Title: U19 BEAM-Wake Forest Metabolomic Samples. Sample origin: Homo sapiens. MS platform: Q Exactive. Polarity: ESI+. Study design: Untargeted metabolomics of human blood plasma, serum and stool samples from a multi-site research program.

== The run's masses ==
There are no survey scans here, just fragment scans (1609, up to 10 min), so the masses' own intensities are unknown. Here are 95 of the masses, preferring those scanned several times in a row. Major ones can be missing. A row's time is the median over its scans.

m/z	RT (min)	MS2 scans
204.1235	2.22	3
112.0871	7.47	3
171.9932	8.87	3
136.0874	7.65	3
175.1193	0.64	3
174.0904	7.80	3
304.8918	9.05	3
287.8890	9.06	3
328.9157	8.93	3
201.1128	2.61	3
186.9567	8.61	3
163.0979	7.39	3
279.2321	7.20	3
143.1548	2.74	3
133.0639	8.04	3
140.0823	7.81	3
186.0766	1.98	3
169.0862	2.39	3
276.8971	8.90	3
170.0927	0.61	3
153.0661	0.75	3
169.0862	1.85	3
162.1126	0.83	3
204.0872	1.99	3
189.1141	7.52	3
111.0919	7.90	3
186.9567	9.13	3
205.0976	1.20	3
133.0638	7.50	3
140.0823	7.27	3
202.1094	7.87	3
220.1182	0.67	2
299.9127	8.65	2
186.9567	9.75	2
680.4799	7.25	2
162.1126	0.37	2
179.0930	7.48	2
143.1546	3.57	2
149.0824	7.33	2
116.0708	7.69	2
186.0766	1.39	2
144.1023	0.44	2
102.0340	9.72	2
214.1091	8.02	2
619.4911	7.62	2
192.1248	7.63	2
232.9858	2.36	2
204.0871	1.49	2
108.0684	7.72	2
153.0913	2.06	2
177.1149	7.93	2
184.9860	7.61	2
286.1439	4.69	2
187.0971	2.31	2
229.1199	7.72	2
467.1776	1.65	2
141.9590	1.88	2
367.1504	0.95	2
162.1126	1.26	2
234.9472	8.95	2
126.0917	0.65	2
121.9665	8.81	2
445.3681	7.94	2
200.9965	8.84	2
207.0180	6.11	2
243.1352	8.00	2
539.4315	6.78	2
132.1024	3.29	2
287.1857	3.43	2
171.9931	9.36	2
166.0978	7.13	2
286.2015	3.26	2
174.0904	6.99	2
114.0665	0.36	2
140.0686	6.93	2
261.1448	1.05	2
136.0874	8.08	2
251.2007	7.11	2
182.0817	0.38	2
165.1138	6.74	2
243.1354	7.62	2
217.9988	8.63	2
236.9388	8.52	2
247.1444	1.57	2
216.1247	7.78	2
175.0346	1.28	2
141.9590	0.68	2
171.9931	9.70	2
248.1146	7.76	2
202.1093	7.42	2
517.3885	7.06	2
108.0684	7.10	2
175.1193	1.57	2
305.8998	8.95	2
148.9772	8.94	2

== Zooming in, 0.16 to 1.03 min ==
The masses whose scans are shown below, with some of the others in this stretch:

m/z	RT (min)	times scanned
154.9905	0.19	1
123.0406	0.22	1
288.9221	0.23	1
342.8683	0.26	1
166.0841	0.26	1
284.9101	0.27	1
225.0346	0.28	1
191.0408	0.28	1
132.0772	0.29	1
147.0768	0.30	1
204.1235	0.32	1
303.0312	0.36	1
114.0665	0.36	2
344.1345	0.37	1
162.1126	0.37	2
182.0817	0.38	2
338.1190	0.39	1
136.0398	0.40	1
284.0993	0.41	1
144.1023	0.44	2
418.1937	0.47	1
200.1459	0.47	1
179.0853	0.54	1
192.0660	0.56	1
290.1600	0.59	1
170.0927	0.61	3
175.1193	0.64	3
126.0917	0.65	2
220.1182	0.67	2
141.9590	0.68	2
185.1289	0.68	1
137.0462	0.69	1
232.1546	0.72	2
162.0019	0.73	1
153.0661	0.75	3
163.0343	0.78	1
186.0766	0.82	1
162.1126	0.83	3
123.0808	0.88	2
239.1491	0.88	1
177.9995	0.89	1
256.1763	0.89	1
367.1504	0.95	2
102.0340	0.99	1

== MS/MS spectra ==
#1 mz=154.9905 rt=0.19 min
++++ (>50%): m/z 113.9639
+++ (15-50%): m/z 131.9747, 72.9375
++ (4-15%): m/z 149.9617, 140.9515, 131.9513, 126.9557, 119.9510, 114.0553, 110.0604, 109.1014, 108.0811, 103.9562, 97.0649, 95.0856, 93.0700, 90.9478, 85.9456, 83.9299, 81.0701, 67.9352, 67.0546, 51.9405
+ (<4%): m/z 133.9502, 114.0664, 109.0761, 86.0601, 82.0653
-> Likely inorganic or metal-containing ion. Estimated probability 0.80.

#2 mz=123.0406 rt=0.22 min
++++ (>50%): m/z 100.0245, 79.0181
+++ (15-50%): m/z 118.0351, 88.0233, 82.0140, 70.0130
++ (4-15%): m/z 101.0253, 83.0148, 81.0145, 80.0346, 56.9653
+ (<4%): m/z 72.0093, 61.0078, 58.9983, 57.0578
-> Probably not a sample metabolite as such: magnesium adduct ion, MgC4H7N2O+. A better scan would help confirm this. Estimated probability 0.85.

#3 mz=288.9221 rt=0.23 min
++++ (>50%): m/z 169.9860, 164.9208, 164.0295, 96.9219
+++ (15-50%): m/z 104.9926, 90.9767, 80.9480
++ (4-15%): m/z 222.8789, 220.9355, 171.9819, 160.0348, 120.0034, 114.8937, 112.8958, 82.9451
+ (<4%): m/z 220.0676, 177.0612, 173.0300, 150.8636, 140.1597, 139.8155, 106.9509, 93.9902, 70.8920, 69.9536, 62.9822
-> Likely inorganic or metal-containing ion. A better scan would help confirm this. Estimated probability 0.78.

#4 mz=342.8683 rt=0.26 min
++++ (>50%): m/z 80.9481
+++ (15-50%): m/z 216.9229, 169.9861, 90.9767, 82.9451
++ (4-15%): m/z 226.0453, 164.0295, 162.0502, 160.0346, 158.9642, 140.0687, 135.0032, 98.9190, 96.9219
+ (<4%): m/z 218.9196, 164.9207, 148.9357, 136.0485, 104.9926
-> Likely inorganic or metal-containing ion. Estimated probability 0.80.

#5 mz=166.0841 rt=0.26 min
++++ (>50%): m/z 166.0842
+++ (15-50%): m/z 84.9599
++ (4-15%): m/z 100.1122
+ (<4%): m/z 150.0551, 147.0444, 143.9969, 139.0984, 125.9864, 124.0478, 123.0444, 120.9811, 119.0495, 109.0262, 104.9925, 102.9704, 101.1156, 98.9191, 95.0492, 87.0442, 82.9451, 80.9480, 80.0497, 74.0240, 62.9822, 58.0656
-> Ion formula C7H13NNaO2+; adduct and structure open. Another ion of the same compound would help confirm this.

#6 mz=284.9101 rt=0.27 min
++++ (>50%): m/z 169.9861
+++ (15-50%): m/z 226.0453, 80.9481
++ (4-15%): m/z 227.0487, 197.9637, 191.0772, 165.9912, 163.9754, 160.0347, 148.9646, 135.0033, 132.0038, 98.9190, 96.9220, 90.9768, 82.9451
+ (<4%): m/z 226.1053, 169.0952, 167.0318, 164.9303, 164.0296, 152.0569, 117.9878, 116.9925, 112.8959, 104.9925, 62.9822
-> Likely inorganic or metal-containing ion. A better scan would help confirm this. Estimated probability 0.78.

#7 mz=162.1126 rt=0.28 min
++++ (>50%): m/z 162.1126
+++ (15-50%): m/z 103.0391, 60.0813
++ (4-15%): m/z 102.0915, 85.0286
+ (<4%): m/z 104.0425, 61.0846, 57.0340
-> Ion formula C7H16NO3+; adduct and structure open. Estimated probability 1.00.
Peak formulas, by exact mass:
m/z 162.1126 precursor
m/z 103.0391 C4H7O3+
m/z 102.0915 C5H12NO+
m/z 85.0286 C4H5O2+
m/z 60.0813 C3H10N+

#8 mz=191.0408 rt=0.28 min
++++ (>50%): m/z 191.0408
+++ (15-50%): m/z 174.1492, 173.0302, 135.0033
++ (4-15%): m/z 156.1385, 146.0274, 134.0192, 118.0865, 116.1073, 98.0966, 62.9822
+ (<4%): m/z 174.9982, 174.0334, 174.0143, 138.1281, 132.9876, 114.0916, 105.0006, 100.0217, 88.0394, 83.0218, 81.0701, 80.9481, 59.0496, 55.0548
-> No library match. No confident formula. Precursor loses H2O to 173.0302.

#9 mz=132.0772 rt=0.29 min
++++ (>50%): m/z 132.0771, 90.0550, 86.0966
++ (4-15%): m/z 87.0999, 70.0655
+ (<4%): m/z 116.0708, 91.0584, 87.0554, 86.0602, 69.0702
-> Likely Creatine, CN(CC(=O)O)C(=N)N (C4H9N3O2, [M+H]+). Estimated probability 0.89.
Possible structures for C4H9N3O2 [M+H]+ (probability):
0.89 Creatine, CN(CC(=O)O)C(=N)N
0.11 none of these
Peak formulas, by exact mass:
m/z 132.0771 precursor
m/z 90.0550 C3H8NO2+

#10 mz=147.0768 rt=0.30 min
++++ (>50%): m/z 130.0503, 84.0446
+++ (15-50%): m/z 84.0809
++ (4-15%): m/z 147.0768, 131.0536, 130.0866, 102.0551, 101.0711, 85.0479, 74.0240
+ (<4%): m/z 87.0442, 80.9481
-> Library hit: Glutamine; C5H10N2O3; [M+H]+; N=C(O)CCC(N)C(=O)O.
Peak formulas, by exact mass:
m/z 147.0768 precursor
m/z 130.0503 C5H8NO3+
m/z 102.0551 C4H8NO2+
m/z 101.0711 C4H9N2O+
m/z 84.0446 C4H6NO+

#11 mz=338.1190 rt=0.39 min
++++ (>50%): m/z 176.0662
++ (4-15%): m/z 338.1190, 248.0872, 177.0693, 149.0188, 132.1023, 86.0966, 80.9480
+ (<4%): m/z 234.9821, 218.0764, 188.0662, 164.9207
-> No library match. No confident formula. Precursor loses C6H10O5 to 176.0662. Low-mass fragments fit 132.1023 C6H14NO2+.

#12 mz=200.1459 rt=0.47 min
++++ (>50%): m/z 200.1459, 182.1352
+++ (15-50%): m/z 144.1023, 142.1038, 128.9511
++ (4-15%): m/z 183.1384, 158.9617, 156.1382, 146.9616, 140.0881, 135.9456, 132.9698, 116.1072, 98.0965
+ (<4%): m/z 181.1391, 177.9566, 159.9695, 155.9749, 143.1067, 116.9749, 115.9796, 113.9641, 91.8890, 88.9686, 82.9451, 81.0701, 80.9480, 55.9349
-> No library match. No confident formula. Precursor loses H2O to 182.1352. Low-mass fragments fit 98.0965 C6H12N+.

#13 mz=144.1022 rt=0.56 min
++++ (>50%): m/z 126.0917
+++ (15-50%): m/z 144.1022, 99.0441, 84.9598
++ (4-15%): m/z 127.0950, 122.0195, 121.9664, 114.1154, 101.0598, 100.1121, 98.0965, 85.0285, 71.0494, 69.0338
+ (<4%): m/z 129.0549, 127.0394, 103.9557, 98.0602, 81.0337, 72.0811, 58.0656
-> Ion formula C7H14NO2+; adduct and structure open. Estimated probability 0.99.
Peak formulas, by exact mass:
m/z 144.1022 precursor
m/z 126.0917 C7H12NO+
m/z 101.0598 C5H9O2+
m/z 100.1121 C6H14N+
m/z 99.0441 C5H7O2+
m/z 98.0965 C6H12N+
m/z 85.0285 C4H5O2+
m/z 71.0494 C4H7O+
m/z 69.0338 C4H5O+

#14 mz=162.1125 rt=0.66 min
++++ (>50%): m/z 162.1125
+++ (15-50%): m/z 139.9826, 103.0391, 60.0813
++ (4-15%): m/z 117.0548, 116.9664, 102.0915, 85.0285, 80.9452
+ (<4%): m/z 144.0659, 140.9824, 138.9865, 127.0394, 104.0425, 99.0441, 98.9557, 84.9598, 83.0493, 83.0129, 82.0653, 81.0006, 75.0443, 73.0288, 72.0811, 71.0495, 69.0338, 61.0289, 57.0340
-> Ion formula C7H16NO3+; adduct and structure open. Estimated probability 1.00.
Peak formulas, by exact mass:
m/z 162.1125 precursor
m/z 117.0548 C5H9O3+
m/z 103.0391 C4H7O3+
m/z 102.0915 C5H12NO+
m/z 99.0441 C5H7O2+
m/z 85.0285 C4H5O2+
m/z 83.0493 C5H7O+
m/z 83.0129 C4H3O2+
m/z 73.0288 C3H5O2+
m/z 72.0811 C4H10N+
m/z 71.0495 C4H7O+
m/z 69.0338 C4H5O+
m/z 60.0813 C3H10N+
m/z 57.0340 C3H5O+

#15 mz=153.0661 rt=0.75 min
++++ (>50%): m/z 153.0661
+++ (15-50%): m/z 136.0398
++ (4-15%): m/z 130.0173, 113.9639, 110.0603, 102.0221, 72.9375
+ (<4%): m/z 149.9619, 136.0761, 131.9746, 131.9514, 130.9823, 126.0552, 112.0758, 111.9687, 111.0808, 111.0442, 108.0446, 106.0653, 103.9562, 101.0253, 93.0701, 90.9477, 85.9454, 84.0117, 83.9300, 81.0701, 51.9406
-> Ion C7H9N2O2+, likely [M+H]+ of C7H8N2O2; structure open. Estimated probability 0.91.
Possible structures for C7H8N2O2 [M+H]+ (probability):
0.20 5-amino-2-hydroxybenzamide, NC(=O)c1cc(N)ccc1O
0.80 none of these
Peak formulas, by exact mass:
m/z 153.0661 precursor
m/z 136.0398 C7H6NO2+
m/z 126.0552 C6H8NO2+
m/z 111.0442 C6H7O2+
m/z 110.0603 C6H8NO+
m/z 108.0446 C6H6NO+
m/z 81.0701 C6H9+

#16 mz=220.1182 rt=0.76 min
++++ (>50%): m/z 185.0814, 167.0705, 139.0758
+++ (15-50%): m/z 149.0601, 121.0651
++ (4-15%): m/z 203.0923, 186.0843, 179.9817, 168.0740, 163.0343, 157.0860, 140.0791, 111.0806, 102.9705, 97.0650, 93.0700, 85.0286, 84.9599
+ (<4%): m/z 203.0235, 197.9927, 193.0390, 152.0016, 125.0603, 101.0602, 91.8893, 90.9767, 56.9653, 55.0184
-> Ion formula C9H18NO5+; adduct and structure open. Estimated probability 1.00.
Peak formulas, by exact mass:
m/z 203.0923 C9H15O5+
m/z 185.0814 C9H13O4+
m/z 167.0705 C9H11O3+
m/z 157.0860 C8H13O3+
m/z 149.0601 C9H9O2+
m/z 139.0758 C8H11O2+
m/z 121.0651 C8H9O+
m/z 111.0806 C7H11O+
m/z 97.0650 C6H9O+
m/z 93.0700 C7H9+
m/z 85.0286 C4H5O2+

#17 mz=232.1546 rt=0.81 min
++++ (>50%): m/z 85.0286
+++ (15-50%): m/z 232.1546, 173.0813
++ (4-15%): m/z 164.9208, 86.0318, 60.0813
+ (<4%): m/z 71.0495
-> Lipid CAR 4:0 (C11H21NO4, [M+H]+), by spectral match.
Peak formulas, by exact mass:
m/z 232.1546 precursor
m/z 173.0813 C8H13O4+
m/z 85.0286 C4H5O2+
m/z 71.0495 C4H7O+
m/z 60.0813 C3H10N+

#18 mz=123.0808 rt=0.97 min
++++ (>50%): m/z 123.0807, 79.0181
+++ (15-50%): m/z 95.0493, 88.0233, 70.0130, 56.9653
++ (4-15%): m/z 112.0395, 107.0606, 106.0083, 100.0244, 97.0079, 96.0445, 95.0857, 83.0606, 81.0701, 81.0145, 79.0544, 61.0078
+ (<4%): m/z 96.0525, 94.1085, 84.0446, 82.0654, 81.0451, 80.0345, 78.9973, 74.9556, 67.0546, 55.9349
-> Ion C8H11O+, likely [M+H]+ of C8H10O; structure open.

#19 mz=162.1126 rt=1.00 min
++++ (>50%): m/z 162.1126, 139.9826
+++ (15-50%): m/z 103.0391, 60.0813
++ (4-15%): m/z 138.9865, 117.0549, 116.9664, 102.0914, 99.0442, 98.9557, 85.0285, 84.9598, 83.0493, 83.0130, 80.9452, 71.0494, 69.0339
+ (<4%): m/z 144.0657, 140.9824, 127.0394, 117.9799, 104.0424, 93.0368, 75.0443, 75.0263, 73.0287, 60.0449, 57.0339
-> Ion formula C7H16NO3+; adduct and structure open.

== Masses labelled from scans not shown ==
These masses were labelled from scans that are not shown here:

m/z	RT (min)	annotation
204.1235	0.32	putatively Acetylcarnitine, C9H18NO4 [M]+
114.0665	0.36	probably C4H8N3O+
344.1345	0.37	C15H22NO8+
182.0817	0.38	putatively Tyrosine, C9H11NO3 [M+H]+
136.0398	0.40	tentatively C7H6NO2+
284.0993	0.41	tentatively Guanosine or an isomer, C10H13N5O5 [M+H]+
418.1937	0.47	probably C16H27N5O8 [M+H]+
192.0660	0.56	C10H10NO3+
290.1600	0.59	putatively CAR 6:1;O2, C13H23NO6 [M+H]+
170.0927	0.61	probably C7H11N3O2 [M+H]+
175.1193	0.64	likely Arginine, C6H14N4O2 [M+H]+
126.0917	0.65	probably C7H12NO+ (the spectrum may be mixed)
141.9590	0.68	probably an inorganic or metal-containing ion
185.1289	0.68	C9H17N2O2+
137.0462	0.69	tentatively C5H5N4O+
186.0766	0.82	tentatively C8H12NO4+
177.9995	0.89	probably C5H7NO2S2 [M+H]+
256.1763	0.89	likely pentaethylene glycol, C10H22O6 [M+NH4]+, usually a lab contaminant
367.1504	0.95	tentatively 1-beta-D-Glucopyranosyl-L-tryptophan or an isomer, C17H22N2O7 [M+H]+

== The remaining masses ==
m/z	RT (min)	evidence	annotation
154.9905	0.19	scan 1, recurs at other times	probably an inorganic or metal-containing ion (perhaps background, or a peak's tail)
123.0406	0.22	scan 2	probably a magnesium adduct ion
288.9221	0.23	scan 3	probably an inorganic or metal-containing ion
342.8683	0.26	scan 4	probably an inorganic or metal-containing ion
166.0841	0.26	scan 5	probably C7H13NNaO2+
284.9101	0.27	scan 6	probably an inorganic or metal-containing ion
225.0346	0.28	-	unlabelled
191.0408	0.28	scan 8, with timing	probably [M+2Na-H]+ of the molecule that gives 147.0768 (putatively Glutamine)
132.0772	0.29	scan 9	likely Creatine, C4H9N3O2 [M+H]+
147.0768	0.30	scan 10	putatively Glutamine, C5H10N2O3 [M+H]+
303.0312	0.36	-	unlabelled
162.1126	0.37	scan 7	C7H16NO3+
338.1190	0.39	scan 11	unlabelled
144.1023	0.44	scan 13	C7H14NO2+
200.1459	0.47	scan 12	unlabelled
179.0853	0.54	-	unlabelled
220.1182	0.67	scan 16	C9H18NO5+
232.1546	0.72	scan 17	putatively CAR 4:0, C11H21NO4 [M+H]+
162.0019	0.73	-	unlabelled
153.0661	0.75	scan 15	probably C7H8N2O2 [M+H]+
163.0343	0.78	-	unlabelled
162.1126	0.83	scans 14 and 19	C7H16NO3+
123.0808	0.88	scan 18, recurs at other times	probably C8H10O [M+H]+ (perhaps background, or a peak's tail)
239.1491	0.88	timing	probably [M+H]+ of the molecule that gives 256.1763 (likely pentaethylene glycol), usually a lab contaminant
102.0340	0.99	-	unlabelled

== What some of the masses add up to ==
- At 0.30 min, 2 masses probably come from one molecule, putatively Glutamine (C5H10N2O3): 147.0768 [M+H]+ and 191.0408 [M+2Na-H]+.
- At 0.89 min, 2 masses probably come from one molecule, likely pentaethylene glycol (C10H22O6), usually a lab contaminant: 256.1763 [M+NH4]+ and 239.1491 [M+H]+.